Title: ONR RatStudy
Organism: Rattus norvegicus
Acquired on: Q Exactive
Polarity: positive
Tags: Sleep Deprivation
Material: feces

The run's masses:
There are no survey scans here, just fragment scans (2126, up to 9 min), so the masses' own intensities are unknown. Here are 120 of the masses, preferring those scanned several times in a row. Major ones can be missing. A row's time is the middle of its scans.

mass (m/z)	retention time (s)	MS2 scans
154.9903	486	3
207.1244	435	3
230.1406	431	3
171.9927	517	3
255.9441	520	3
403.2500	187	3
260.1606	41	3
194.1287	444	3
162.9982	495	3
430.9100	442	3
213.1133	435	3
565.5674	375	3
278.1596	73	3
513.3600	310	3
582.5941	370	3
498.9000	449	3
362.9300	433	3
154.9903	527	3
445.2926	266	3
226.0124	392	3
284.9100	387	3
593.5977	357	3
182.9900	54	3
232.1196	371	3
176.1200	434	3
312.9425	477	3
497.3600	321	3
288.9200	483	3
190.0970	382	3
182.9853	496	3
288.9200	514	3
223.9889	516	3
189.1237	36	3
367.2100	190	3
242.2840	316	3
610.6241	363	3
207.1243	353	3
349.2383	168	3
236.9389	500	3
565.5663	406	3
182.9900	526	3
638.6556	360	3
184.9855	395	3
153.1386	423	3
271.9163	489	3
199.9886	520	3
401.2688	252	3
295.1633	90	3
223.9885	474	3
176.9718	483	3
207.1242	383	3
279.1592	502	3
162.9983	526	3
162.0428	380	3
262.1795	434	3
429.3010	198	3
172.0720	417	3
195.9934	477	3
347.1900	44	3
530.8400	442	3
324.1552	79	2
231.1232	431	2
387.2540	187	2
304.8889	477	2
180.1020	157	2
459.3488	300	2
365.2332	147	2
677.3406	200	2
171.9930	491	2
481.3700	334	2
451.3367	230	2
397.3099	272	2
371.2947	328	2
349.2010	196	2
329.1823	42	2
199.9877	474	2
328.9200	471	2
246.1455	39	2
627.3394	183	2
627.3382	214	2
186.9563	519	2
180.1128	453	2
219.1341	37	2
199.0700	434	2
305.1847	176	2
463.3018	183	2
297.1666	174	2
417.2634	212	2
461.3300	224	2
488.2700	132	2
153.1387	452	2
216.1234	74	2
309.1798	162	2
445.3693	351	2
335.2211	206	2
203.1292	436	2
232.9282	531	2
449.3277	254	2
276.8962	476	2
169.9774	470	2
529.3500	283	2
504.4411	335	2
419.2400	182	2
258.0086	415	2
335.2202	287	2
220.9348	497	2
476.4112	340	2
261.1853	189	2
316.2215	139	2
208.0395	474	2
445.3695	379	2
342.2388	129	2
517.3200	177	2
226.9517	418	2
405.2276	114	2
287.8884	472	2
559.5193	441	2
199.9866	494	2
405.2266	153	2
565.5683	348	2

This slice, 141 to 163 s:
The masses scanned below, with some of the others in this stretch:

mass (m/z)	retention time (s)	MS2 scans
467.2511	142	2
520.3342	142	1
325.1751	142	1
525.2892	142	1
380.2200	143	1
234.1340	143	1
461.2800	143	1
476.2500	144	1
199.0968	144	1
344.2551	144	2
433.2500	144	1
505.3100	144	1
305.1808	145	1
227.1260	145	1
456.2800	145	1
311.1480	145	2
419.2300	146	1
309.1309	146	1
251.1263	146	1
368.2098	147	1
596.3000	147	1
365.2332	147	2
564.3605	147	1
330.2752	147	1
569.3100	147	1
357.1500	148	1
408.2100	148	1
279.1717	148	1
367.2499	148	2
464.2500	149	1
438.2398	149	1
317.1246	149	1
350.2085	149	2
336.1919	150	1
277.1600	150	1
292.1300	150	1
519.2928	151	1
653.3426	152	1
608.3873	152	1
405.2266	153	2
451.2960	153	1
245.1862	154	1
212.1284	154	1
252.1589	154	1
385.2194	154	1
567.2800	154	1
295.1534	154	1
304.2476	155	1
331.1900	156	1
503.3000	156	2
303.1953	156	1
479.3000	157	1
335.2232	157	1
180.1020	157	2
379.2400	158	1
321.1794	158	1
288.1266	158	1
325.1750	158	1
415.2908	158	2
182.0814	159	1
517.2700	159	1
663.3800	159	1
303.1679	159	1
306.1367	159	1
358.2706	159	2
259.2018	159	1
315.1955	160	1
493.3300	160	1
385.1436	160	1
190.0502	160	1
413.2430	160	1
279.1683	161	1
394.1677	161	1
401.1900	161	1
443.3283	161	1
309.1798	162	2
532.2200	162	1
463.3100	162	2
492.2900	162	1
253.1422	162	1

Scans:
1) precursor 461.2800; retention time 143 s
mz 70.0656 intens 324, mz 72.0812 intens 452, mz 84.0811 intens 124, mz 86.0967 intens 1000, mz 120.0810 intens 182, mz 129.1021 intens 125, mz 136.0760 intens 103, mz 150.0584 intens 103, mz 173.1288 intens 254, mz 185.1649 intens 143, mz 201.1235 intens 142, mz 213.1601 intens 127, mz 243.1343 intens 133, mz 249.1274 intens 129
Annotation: C21H41N4O5S+; most likely C21H40N4O5S as [M+H]+. No structure assigned. Estimated probability 0.90.
Peak assignments: 243.1343 C11H19N2O4+ | 213.1601 C11H21N2O2+ | 201.1235 C9H17N2O3+ | 185.1649 C10H21N2O+ | 173.1288 C8H17N2O2+ | 150.0584 C5H12NO2S+ | 136.0760 C8H10NO+ | 129.1021 C6H13N2O+ | 120.0810 C8H10N+ | 86.0967 C5H12N+ | 84.0811 C5H10N+ | 72.0812 C4H10N+ | 70.0656 C4H8N+

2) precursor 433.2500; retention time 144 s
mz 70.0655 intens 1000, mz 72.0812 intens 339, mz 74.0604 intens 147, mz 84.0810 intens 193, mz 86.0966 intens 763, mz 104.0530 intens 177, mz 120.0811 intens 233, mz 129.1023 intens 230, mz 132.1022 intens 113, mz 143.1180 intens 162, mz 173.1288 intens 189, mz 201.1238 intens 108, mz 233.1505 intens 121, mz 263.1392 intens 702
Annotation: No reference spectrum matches. Ranked ion formulas (unconfirmed): C27H33N2O3+ 0.09. Fragments with one fitting formula: 120.0811 C8H10N+, 86.0966 C5H12N+, 84.0810 C5H10N+, 74.0604 C3H8NO+, 72.0812 C4H10N+, 70.0655 C4H8N+. Commonly read as 120.0811 (phenylalanine immonium), 86.0966 (leucine or isoleucine immonium), 84.0810 (lysine or pipecolate immonium), though other structures fit.

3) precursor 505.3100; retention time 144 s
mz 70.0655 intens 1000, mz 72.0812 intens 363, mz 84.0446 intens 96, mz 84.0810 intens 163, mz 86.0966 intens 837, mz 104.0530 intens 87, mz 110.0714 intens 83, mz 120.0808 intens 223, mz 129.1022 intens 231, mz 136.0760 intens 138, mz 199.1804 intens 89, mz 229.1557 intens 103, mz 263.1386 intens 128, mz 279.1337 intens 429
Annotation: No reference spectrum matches. Ranked ion formulas (unconfirmed): C28H45N2O4S+ 0.32. Fragments with one fitting formula: 120.0808 C8H10N+, 86.0966 C5H12N+, 84.0810 C5H10N+, 84.0446 C4H6NO+, 72.0812 C4H10N+, 70.0655 C4H8N+. Commonly read as 120.0808 (phenylalanine immonium), 86.0966 (leucine or isoleucine immonium), 84.0810 (lysine or pipecolate immonium), though other structures fit.

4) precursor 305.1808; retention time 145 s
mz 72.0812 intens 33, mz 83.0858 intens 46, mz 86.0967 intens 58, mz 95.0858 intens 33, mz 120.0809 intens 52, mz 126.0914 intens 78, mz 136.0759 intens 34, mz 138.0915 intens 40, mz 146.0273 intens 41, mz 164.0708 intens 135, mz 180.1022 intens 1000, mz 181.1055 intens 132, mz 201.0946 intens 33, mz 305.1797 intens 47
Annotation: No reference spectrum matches. No formula scored well. Fragments with one fitting formula: 120.0809 C8H10N+, 86.0967 C5H12N+.

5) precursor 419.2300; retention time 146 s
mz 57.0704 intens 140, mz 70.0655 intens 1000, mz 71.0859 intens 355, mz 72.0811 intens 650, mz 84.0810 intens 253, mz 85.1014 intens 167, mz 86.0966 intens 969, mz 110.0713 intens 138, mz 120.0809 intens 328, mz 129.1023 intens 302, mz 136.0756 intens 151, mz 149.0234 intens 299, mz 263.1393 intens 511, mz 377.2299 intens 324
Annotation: Best ion formula, uncertain: C21H31N4O5+. Estimated probability 0.52.
Peak assignments: 377.2299 C20H31N3O4+• | 263.1393 C14H19N2O3+ | 149.0234 C8H5O3+ | 136.0756 C8H10NO+ | 129.1023 C6H13N2O+ | 120.0809 C8H10N+ | 110.0713 C5H8N3+ | 86.0966 C5H12N+ | 85.1014 C6H13+ | 84.0810 C5H10N+ | 72.0811 C4H10N+ | 71.0859 C5H11+ | 70.0655 C4H8N+ | 57.0704 C4H9+

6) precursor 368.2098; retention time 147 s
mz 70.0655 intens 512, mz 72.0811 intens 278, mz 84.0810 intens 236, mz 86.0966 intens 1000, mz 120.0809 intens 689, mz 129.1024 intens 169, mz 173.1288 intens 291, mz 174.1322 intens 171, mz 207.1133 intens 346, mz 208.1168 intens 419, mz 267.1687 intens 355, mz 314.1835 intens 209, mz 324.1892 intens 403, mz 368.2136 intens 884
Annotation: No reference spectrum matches. No formula scored well. Fragments with one fitting formula: 120.0809 C8H10N+, 86.0966 C5H12N+, 84.0810 C5H10N+, 72.0811 C4H10N+, 70.0655 C4H8N+. Commonly read as 120.0809 (phenylalanine immonium), 86.0966 (leucine or isoleucine immonium), 84.0810 (lysine or pipecolate immonium), though other structures fit.

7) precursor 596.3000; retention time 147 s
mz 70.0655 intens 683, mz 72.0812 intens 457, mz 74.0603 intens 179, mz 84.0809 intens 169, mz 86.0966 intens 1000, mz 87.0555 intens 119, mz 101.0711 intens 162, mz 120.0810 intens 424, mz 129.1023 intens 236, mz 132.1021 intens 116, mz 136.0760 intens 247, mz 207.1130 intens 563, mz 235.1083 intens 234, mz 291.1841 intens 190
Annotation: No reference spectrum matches. No formula scored well. Fragments with one fitting formula: 120.0810 C8H10N+, 101.0711 C4H9N2O+, 87.0555 C3H7N2O+, 86.0966 C5H12N+, 84.0809 C5H10N+, 74.0603 C3H8NO+, 72.0812 C4H10N+, 70.0655 C4H8N+. Commonly read as 120.0810 (phenylalanine immonium), 86.0966 (leucine or isoleucine immonium), 84.0809 (lysine or pipecolate immonium), though other structures fit.

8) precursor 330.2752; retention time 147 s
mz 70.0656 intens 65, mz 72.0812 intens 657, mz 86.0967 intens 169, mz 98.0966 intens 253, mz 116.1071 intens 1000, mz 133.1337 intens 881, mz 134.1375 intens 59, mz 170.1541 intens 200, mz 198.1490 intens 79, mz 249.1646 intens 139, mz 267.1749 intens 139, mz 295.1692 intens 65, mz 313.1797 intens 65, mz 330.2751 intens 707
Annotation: C17H36N3O3+; most likely C17H35N3O3 as [M+H]+. No structure assigned. Estimated probability 0.76.
Peak assignments: 330.2751 C17H36N3O3+ (precursor) | 198.1490 C11H20NO2+ | 170.1541 C10H20NO+ | 133.1337 C6H17N2O+ | 116.1071 C6H14NO+ | 98.0966 C6H12N+ | 86.0967 C5H12N+ | 72.0812 C4H10N+ | 70.0656 C4H8N+

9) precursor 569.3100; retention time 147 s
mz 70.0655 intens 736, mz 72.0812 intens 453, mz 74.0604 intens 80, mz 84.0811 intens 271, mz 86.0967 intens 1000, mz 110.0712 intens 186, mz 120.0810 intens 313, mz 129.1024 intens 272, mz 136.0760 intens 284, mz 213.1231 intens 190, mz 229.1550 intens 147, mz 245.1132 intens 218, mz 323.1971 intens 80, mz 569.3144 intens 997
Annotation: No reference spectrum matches. No formula scored well. Fragments with one fitting formula: 120.0810 C8H10N+, 86.0967 C5H12N+, 84.0811 C5H10N+, 74.0604 C3H8NO+, 72.0812 C4H10N+, 70.0655 C4H8N+. Commonly read as 120.0810 (phenylalanine immonium), 86.0967 (leucine or isoleucine immonium), 84.0811 (lysine or pipecolate immonium), though other structures fit.

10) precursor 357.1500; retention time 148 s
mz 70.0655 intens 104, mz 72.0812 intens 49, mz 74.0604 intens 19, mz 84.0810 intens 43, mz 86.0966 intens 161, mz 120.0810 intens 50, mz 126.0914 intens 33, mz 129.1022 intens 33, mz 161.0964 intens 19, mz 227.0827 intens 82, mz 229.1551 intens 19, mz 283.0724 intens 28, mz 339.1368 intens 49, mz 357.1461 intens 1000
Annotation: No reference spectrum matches. Ranked ion formulas (unconfirmed): C16H25N2O5S+ 0.08. Fragments with one fitting formula: 120.0810 C8H10N+, 86.0966 C5H12N+, 84.0810 C5H10N+, 74.0604 C3H8NO+, 72.0812 C4H10N+, 70.0655 C4H8N+. Commonly read as 120.0810 (phenylalanine immonium), 86.0966 (leucine or isoleucine immonium), 84.0810 (lysine or pipecolate immonium), though other structures fit.

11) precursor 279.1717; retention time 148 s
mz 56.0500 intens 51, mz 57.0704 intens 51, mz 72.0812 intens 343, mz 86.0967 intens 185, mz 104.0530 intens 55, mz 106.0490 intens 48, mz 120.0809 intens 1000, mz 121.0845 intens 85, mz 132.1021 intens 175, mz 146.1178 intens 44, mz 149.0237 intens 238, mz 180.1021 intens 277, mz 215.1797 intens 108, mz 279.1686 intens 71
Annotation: C15H23N2O3+; most likely C15H22N2O3 as [M+H]+. No structure assigned. Estimated probability 0.83. Class: Carboxylic acids and derivatives.
Peak assignments: 279.1686 C15H23N2O3+ (precursor) | 180.1021 C10H14NO2+ (loss of C5H9NO) | 149.0237 C8H5O3+ | 146.1178 C7H16NO2+ | 132.1021 C6H14NO2+ | 120.0809 C8H10N+ | 106.0490 C3H8NO3+ | 86.0967 C5H12N+ | 72.0812 C4H10N+ | 57.0704 C4H9+ | 56.0500 C3H6N+

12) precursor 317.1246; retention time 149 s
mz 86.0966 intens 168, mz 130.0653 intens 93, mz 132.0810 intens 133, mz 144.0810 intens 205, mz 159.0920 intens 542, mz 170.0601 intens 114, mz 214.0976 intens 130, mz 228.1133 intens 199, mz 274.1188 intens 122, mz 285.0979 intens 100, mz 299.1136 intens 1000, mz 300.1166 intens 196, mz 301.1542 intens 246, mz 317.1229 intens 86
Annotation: Best ion formula, uncertain: C15H17N4O4+. Estimated probability 0.52.
Peak assignments: 317.1229 C15H17N4O4+ (precursor) | 299.1136 C15H15N4O3+ (loss of H2O) | 285.0979 C14H13N4O3+ (loss of CH4O) | 274.1188 C14H16N3O3+ (loss of HNCO) | 228.1133 C13H14N3O+ (loss of C2H3NO3) | 214.0976 C12H12N3O+ | 170.0601 C11H8NO+ | 159.0920 C10H11N2+ | 144.0810 C10H10N+ | 132.0810 C9H10N+ | 130.0653 C9H8N+ | 86.0966 C5H12N+

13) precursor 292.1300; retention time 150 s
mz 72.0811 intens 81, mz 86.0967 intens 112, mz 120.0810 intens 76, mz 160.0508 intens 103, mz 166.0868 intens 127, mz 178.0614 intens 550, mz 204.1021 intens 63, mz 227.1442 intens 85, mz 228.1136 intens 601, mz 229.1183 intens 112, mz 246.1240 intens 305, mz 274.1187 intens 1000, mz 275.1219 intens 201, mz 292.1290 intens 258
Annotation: C14H18N3O4+; most likely C14H17N3O4 as [M+H]+. No structure assigned. Estimated probability 0.84.
Peak assignments: 292.1290 C14H18N3O4+ (precursor) | 274.1187 C14H16N3O3+ (loss of H2O) | 246.1240 C13H16N3O2+ (loss of CH2O2) | 228.1136 C13H14N3O+ (loss of CH2O2 + H2O) | 204.1021 C12H14NO2+ (loss of C2H4N2O2) | 178.0614 C8H8N3O2+ | 166.0868 C9H12NO2+ | 160.0508 C8H6N3O+ | 120.0810 C8H10N+ | 86.0967 C5H12N+ | 72.0811 C4H10N+

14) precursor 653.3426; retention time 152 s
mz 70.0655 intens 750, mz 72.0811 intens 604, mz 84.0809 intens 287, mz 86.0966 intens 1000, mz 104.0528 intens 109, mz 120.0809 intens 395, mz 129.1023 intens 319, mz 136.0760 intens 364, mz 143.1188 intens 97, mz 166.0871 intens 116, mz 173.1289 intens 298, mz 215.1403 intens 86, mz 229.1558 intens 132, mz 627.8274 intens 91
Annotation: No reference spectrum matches. No formula scored well. Fragments with one fitting formula: 143.1188 C7H15N2O+, 120.0809 C8H10N+, 86.0966 C5H12N+, 84.0809 C5H10N+, 72.0811 C4H10N+, 70.0655 C4H8N+. Commonly read as 120.0809 (phenylalanine immonium), 86.0966 (leucine or isoleucine immonium), 84.0809 (lysine or pipecolate immonium), though other structures fit.

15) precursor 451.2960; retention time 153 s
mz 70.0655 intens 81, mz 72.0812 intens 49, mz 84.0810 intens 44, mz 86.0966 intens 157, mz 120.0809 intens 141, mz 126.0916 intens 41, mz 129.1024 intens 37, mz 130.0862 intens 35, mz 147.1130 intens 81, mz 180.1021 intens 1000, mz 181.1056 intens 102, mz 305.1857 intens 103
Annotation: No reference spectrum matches. Ranked ion formulas (unconfirmed): C28H39N2O3+ 0.25. Fragments with one fitting formula: 120.0809 C8H10N+, 86.0966 C5H12N+, 70.0655 C4H8N+. Commonly read as 86.0966 (leucine or isoleucine immonium), though other structures fit.

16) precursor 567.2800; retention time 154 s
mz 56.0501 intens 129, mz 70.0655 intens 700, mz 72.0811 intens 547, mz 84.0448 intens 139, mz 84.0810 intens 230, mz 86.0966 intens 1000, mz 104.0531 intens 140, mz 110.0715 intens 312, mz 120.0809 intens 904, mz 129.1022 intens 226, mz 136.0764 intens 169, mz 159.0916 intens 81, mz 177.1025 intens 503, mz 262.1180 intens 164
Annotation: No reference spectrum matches. No formula scored well. Fragments with one fitting formula: 159.0916 C10H11N2+, 136.0764 C8H10NO+, 120.0809 C8H10N+, 86.0966 C5H12N+, 84.0810 C5H10N+, 84.0448 C4H6NO+, 72.0811 C4H10N+, 70.0655 C4H8N+, 56.0501 C3H6N+. Commonly read as 136.0764 (tyrosine immonium), 120.0809 (phenylalanine immonium), 86.0966 (leucine or isoleucine immonium), though other structures fit.

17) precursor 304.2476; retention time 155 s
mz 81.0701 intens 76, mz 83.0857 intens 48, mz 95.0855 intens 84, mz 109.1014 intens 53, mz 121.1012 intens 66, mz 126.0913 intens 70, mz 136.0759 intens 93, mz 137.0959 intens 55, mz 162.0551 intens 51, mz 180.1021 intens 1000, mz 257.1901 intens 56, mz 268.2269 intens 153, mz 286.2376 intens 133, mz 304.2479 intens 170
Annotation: Best ion formula, uncertain: C16H34NO4+. Much of the strong signal is not assigned to this ion.

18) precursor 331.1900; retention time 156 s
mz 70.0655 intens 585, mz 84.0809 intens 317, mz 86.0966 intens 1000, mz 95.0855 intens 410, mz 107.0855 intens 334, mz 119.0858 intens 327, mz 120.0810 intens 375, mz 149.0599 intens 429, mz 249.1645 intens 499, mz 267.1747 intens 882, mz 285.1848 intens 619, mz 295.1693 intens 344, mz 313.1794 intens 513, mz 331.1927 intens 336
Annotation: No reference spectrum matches. No formula scored well. Losses from the precursor: H2O to 313.1794, 2 H2O to 295.1693, CH2O2 to 285.1848, CH2O2 + H2O to 267.1747. Fragments with one fitting formula: 120.0810 C8H10N+, 119.0858 C9H11+, 107.0855 C8H11+, 95.0855 C7H11+, 86.0966 C5H12N+, 84.0809 C5H10N+, 70.0655 C4H8N+. Commonly read as 120.0810 (phenylalanine immonium), 86.0966 (leucine or isoleucine immonium), 84.0809 (lysine or pipecolate immonium), though other structures fit.

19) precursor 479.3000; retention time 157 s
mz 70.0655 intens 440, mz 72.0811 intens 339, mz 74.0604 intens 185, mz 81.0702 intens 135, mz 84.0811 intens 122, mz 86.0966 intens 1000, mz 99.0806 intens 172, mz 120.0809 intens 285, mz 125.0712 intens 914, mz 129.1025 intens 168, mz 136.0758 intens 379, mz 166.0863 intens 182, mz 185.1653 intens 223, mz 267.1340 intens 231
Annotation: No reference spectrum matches. No formula scored well. Fragments with one fitting formula: 120.0809 C8H10N+, 86.0966 C5H12N+, 84.0811 C5H10N+, 81.0702 C6H9+, 74.0604 C3H8NO+, 72.0811 C4H10N+, 70.0655 C4H8N+. Commonly read as 120.0809 (phenylalanine immonium), 86.0966 (leucine or isoleucine immonium), 70.0655 (proline immonium), though other structures fit.

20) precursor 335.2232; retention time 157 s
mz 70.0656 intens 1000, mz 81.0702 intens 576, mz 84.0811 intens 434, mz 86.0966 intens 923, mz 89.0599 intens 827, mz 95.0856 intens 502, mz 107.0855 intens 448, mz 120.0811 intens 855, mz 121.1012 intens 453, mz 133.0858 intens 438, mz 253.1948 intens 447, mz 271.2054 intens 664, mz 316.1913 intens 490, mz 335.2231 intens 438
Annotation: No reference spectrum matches. No formula scored well. Fragments with one fitting formula: 121.1012 C9H13+, 120.0811 C8H10N+, 107.0855 C8H11+, 95.0856 C7H11+, 89.0599 C4H9O2+, 86.0966 C5H12N+, 84.0811 C5H10N+, 81.0702 C6H9+, 70.0656 C4H8N+. Commonly read as 120.0811 (phenylalanine immonium), 89.0599 (polyethylene glycol unit), 86.0966 (leucine or isoleucine immonium), though other structures fit.

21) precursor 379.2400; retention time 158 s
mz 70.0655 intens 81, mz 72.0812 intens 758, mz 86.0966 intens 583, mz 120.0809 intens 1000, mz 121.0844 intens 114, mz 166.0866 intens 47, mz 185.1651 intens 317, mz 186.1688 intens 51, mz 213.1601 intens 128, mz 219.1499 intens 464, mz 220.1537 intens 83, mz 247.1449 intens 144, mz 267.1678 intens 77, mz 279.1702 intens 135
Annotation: Best ion formula, uncertain: C20H32N3O4+. What was isolated is the M+1 isotope of that ion. Estimated probability 0.68.

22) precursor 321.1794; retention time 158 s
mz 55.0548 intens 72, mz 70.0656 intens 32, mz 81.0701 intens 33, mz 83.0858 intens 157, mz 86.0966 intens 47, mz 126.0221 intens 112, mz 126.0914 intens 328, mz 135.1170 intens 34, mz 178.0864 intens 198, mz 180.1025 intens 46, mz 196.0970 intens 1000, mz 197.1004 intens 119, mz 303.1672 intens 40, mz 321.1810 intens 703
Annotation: Best ion formula, uncertain: C17H25N2O4+. Estimated probability 0.81.
Peak assignments: 321.1810 C17H25N2O4+ (precursor) | 196.0970 C10H14NO3+ | 180.1025 C10H14NO2+ | 178.0864 C10H12NO2+ | 126.0914 C7H12NO+ | 86.0966 C5H12N+ | 83.0858 C6H11+ | 55.0548 C4H7+

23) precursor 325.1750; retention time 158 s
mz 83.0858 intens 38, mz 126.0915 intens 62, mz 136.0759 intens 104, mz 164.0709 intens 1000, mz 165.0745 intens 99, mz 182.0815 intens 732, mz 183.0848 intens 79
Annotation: Best ion formula, uncertain: C19H26NaO3+. This ion alone may not settle the call. Much of the strong signal is not assigned to this ion.

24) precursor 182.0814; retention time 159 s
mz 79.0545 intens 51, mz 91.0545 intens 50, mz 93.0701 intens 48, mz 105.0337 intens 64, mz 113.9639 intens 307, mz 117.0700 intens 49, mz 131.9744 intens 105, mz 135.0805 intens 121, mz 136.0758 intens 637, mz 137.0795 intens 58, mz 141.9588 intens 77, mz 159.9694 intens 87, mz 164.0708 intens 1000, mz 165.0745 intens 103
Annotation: C9H12NO3+; most likely C9H11NO3 as [M+H]+. No structure assigned. Estimated probability 0.89.
Peak assignments: 164.0708 C9H10NO2+ (loss of H2O) | 136.0758 C8H10NO+ (loss of CH2O2) | 105.0337 C7H5O+ (loss of C2H7NO2) | 93.0701 C7H9+ (loss of C2H3NO3) | 91.0545 C7H7+ (loss of C2H5NO3) | 79.0545 C6H7+

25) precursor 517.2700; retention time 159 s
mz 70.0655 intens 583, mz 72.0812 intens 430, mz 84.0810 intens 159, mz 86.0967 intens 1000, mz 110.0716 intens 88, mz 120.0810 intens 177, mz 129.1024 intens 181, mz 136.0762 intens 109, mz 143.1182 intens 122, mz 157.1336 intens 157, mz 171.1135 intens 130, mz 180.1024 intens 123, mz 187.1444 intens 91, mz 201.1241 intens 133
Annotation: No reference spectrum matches. No formula scored well. Fragments with one fitting formula: 136.0762 C8H10NO+, 120.0810 C8H10N+, 86.0967 C5H12N+, 84.0810 C5H10N+, 72.0812 C4H10N+, 70.0655 C4H8N+. Commonly read as 120.0810 (phenylalanine immonium), 86.0967 (leucine or isoleucine immonium), 84.0810 (lysine or pipecolate immonium), though other structures fit.

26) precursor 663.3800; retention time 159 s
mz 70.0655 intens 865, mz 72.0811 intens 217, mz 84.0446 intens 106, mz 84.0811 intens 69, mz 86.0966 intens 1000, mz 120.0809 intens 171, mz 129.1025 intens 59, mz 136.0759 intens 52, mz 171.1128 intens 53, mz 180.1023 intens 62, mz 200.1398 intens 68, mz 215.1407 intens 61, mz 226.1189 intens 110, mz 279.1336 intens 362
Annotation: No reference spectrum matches. No formula scored well. Fragments with one fitting formula: 120.0809 C8H10N+, 86.0966 C5H12N+, 84.0811 C5H10N+, 84.0446 C4H6NO+, 72.0811 C4H10N+, 70.0655 C4H8N+. Commonly read as 120.0809 (phenylalanine immonium), 86.0966 (leucine or isoleucine immonium), 70.0655 (proline immonium), though other structures fit.

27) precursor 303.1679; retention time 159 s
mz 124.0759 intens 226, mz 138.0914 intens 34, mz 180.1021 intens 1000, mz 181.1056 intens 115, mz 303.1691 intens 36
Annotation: Best ion formula, uncertain: C17H23N2O3+. Estimated probability 0.53.
Peak assignments: 303.1691 C17H23N2O3+ (precursor) | 180.1021 C10H14NO2+ | 124.0759 C7H10NO+

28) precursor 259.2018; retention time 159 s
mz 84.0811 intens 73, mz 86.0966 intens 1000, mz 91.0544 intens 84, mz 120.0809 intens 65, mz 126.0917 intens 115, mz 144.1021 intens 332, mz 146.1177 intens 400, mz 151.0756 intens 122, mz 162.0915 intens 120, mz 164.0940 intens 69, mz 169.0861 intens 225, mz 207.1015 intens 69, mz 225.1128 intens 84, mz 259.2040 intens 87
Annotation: [M+H]+ of C13H26N2O3; a weak lead is Leu-leu-ome, COC(=O)C(CC(C)C)NC(=O)C(N)CC(C)C or something close to it. This scan alone may not settle the call. Estimated probability 0.59.
Peak assignments: 259.2040 C13H27N2O3+ (precursor) | 146.1177 C7H16NO2+ | 144.1021 C7H14NO2+ | 126.0917 C7H12NO+ | 120.0809 C8H10N+ | 91.0544 C7H7+ | 86.0966 C5H12N+ | 84.0811 C5H10N+
Ranked candidates for C13H26N2O3 [M+H]+: Leu-leu-ome, COC(=O)C(CC(C)C)NC(=O)C(N)CC(C)C (0.38) | other (0.62)

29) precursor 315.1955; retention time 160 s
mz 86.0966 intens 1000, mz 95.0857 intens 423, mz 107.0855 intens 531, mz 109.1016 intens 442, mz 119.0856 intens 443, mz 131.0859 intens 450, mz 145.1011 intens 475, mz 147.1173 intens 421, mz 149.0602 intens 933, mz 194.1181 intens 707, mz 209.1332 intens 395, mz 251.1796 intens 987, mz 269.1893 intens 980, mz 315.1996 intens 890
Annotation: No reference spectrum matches. No formula scored well. Losses from the precursor: CH2O2 to 269.1893, CH2O2 + H2O to 251.1796. Fragments with one fitting formula: 147.1173 C11H15+, 145.1011 C11H13+, 131.0859 C10H11+, 119.0856 C9H11+, 109.1016 C8H13+, 107.0855 C8H11+, 95.0857 C7H11+, 86.0966 C5H12N+. Commonly read as 86.0966 (leucine or isoleucine immonium), though other structures fit.

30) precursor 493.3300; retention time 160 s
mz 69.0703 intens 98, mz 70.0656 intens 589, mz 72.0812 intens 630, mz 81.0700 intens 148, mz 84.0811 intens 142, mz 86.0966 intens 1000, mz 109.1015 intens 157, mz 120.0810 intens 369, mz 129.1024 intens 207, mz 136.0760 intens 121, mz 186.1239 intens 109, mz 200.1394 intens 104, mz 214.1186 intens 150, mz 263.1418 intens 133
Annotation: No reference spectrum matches. No formula scored well. Fragments with one fitting formula: 120.0810 C8H10N+, 109.1015 C8H13+, 86.0966 C5H12N+, 84.0811 C5H10N+, 81.0700 C6H9+, 72.0812 C4H10N+, 70.0656 C4H8N+, 69.0703 C5H9+. Commonly read as 120.0810 (phenylalanine immonium), 86.0966 (leucine or isoleucine immonium), 70.0656 (proline immonium), though other structures fit.

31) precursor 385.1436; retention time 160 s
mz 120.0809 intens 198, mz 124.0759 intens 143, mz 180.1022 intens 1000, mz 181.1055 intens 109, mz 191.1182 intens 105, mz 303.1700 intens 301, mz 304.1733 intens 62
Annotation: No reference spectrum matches. Ranked ion formulas (unconfirmed): C17H25N2O6S+ 0.12. Fragments with one fitting formula: 120.0809 C8H10N+. Commonly read as 120.0809 (phenylalanine immonium), though other structures fit.

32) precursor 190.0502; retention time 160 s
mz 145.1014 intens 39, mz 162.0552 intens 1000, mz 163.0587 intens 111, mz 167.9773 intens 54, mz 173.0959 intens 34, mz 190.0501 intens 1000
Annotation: [M+H]+ of C10H7NO3; a weak lead is Kynurenic acid, O=C(O)c1cc(=O)c2ccccc2[nH]1 or something close to it. Estimated probability 0.54. Class: Quinolines and derivatives.
Peak assignments: 190.0501 C10H8NO3+ (precursor) | 162.0552 C9H8NO2+ (loss of CO)
Ranked candidates for C10H7NO3 [M+H]+: Kynurenic acid, O=C(O)c1cc(=O)c2ccccc2[nH]1 (0.32) | 8-hydroxy-2-quinolinecarboxylic acid, O=C(O)c1ccc2cccc(O)c2n1 (0.05) | other (0.63)

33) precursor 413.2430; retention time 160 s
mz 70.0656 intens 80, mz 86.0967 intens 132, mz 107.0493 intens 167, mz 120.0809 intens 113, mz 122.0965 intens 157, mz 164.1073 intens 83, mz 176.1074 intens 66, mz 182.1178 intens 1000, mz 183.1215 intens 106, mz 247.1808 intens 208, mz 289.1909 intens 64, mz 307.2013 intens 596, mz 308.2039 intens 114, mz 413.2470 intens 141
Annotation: Best ion formula, uncertain: C24H33N2O4+. Estimated probability 0.79.
Peak assignments: 413.2470 C24H33N2O4+ (precursor) | 307.2013 C17H27N2O3+ | 289.1909 C17H25N2O2+ | 247.1808 C15H23N2O+ | 182.1178 C10H16NO2+ | 176.1074 C11H14NO+ | 164.1073 C10H14NO+ | 122.0965 C8H12N+ | 120.0809 C8H10N+ | 107.0493 C7H7O+ | 86.0967 C5H12N+ | 70.0656 C4H8N+

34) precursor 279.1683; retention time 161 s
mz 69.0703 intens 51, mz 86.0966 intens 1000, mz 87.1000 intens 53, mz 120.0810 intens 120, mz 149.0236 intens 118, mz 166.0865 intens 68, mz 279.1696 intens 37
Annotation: [M+H]+ of C15H22N2O3; a weak lead is H-Leu-Phe-OH, CC(C)CC(N)C(=O)NC(Cc1ccccc1)C(=O)O or something close to it. Estimated probability 0.51. Class: Carboxylic acids and derivatives.
Peak assignments: 279.1696 C15H23N2O3+ (precursor) | 166.0865 C9H12NO2+ | 149.0236 C8H5O3+ | 120.0810 C8H10N+ | 86.0966 C5H12N+ | 69.0703 C5H9+

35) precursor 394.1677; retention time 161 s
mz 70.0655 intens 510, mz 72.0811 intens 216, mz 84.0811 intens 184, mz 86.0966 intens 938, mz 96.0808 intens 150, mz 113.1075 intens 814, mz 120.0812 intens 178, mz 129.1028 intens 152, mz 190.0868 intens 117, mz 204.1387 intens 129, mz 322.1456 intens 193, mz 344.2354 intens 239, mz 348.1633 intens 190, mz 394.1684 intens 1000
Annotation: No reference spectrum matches. No formula scored well. Losses from the precursor: CH2O2 to 348.1633. Fragments with one fitting formula: 129.1028 C6H13N2O+, 120.0812 C8H10N+, 113.1075 C6H13N2+, 96.0808 C6H10N+, 86.0966 C5H12N+, 84.0811 C5H10N+, 72.0811 C4H10N+, 70.0655 C4H8N+. Commonly read as 120.0812 (phenylalanine immonium), 86.0966 (leucine or isoleucine immonium), 84.0811 (lysine or pipecolate immonium), though other structures fit.

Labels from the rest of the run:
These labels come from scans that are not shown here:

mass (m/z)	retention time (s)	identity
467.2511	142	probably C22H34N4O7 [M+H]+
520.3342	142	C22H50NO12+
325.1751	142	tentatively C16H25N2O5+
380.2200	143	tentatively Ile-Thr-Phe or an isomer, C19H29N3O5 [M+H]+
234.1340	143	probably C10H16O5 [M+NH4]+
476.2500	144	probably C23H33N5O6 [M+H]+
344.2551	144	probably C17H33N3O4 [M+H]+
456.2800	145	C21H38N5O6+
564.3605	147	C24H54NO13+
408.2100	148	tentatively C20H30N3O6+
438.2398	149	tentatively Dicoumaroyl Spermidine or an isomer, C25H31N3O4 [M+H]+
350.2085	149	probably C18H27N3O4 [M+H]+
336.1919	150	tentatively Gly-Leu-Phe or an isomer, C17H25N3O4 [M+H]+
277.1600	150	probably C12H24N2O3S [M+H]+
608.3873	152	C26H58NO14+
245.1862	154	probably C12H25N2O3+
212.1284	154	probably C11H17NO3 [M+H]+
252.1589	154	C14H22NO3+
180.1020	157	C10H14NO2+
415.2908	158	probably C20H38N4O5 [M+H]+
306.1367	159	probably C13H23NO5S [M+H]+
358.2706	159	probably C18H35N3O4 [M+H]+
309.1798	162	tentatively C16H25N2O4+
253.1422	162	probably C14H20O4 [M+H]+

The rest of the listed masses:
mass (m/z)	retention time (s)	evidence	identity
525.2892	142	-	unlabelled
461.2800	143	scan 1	probably C21H40N4O5S [M+H]+
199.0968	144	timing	probably [M+H-H2O]+ of the molecule that gives 234.1340 (C10H16O5)
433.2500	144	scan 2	unlabelled
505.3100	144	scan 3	unlabelled
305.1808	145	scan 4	unlabelled
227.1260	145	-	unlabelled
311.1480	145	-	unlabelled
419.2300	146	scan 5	tentatively C21H31N4O5+
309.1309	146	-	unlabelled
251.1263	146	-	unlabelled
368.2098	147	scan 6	unlabelled
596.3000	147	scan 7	unlabelled
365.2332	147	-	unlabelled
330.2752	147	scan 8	probably C17H35N3O3 [M+H]+
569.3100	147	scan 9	unlabelled
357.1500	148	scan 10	unlabelled
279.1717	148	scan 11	probably C15H22N2O3 [M+H]+
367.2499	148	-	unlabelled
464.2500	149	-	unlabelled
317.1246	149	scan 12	tentatively C15H17N4O4+
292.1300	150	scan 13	probably C14H17N3O4 [M+H]+
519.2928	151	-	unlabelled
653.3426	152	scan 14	unlabelled
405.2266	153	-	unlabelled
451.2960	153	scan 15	unlabelled
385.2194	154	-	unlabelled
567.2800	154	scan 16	unlabelled
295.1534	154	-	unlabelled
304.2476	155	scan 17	tentatively C16H34NO4+ (the spectrum may be mixed)
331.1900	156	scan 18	unlabelled
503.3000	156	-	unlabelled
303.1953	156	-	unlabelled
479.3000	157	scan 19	unlabelled
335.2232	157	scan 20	unlabelled
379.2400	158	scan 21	perhaps an isotope peak of C20H32N3O4+
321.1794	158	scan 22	tentatively C17H25N2O4+
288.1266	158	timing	probably [M+H-H2O]+ of the molecule that gives 306.1367 (C13H23NO5S)
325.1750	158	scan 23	tentatively C19H26NaO3+ (the spectrum may be mixed)
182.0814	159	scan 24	probably C9H11NO3 [M+H]+
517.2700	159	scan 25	unlabelled
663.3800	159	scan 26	unlabelled
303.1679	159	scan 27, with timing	tentatively C17H23N2O3+, though it may just be [M+2Na-H]+ of the molecule that gives 259.2018 (tentatively Leu-leu-ome or an isomer)
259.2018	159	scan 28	tentatively Leu-leu-ome or an isomer, C13H26N2O3 [M+H]+
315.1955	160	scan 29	unlabelled
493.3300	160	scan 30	unlabelled
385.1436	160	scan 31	unlabelled
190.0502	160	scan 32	tentatively Kynurenic acid or an isomer, C10H7NO3 [M+H]+
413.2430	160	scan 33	tentatively C24H33N2O4+
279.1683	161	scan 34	tentatively H-Leu-Phe-OH or an isomer, C15H22N2O3 [M+H]+
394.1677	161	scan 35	unlabelled
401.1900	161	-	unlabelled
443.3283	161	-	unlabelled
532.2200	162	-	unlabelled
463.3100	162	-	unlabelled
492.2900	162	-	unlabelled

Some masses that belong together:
- At 143 s, 2 masses probably come from one molecule, C10H16O5: 234.1340 [M+NH4]+ and 199.0968 [M+H-H2O]+.
- At 159 s, 2 masses probably come from one molecule, C13H23NO5S: 306.1367 [M+H]+ and 288.1266 [M+H-H2O]+.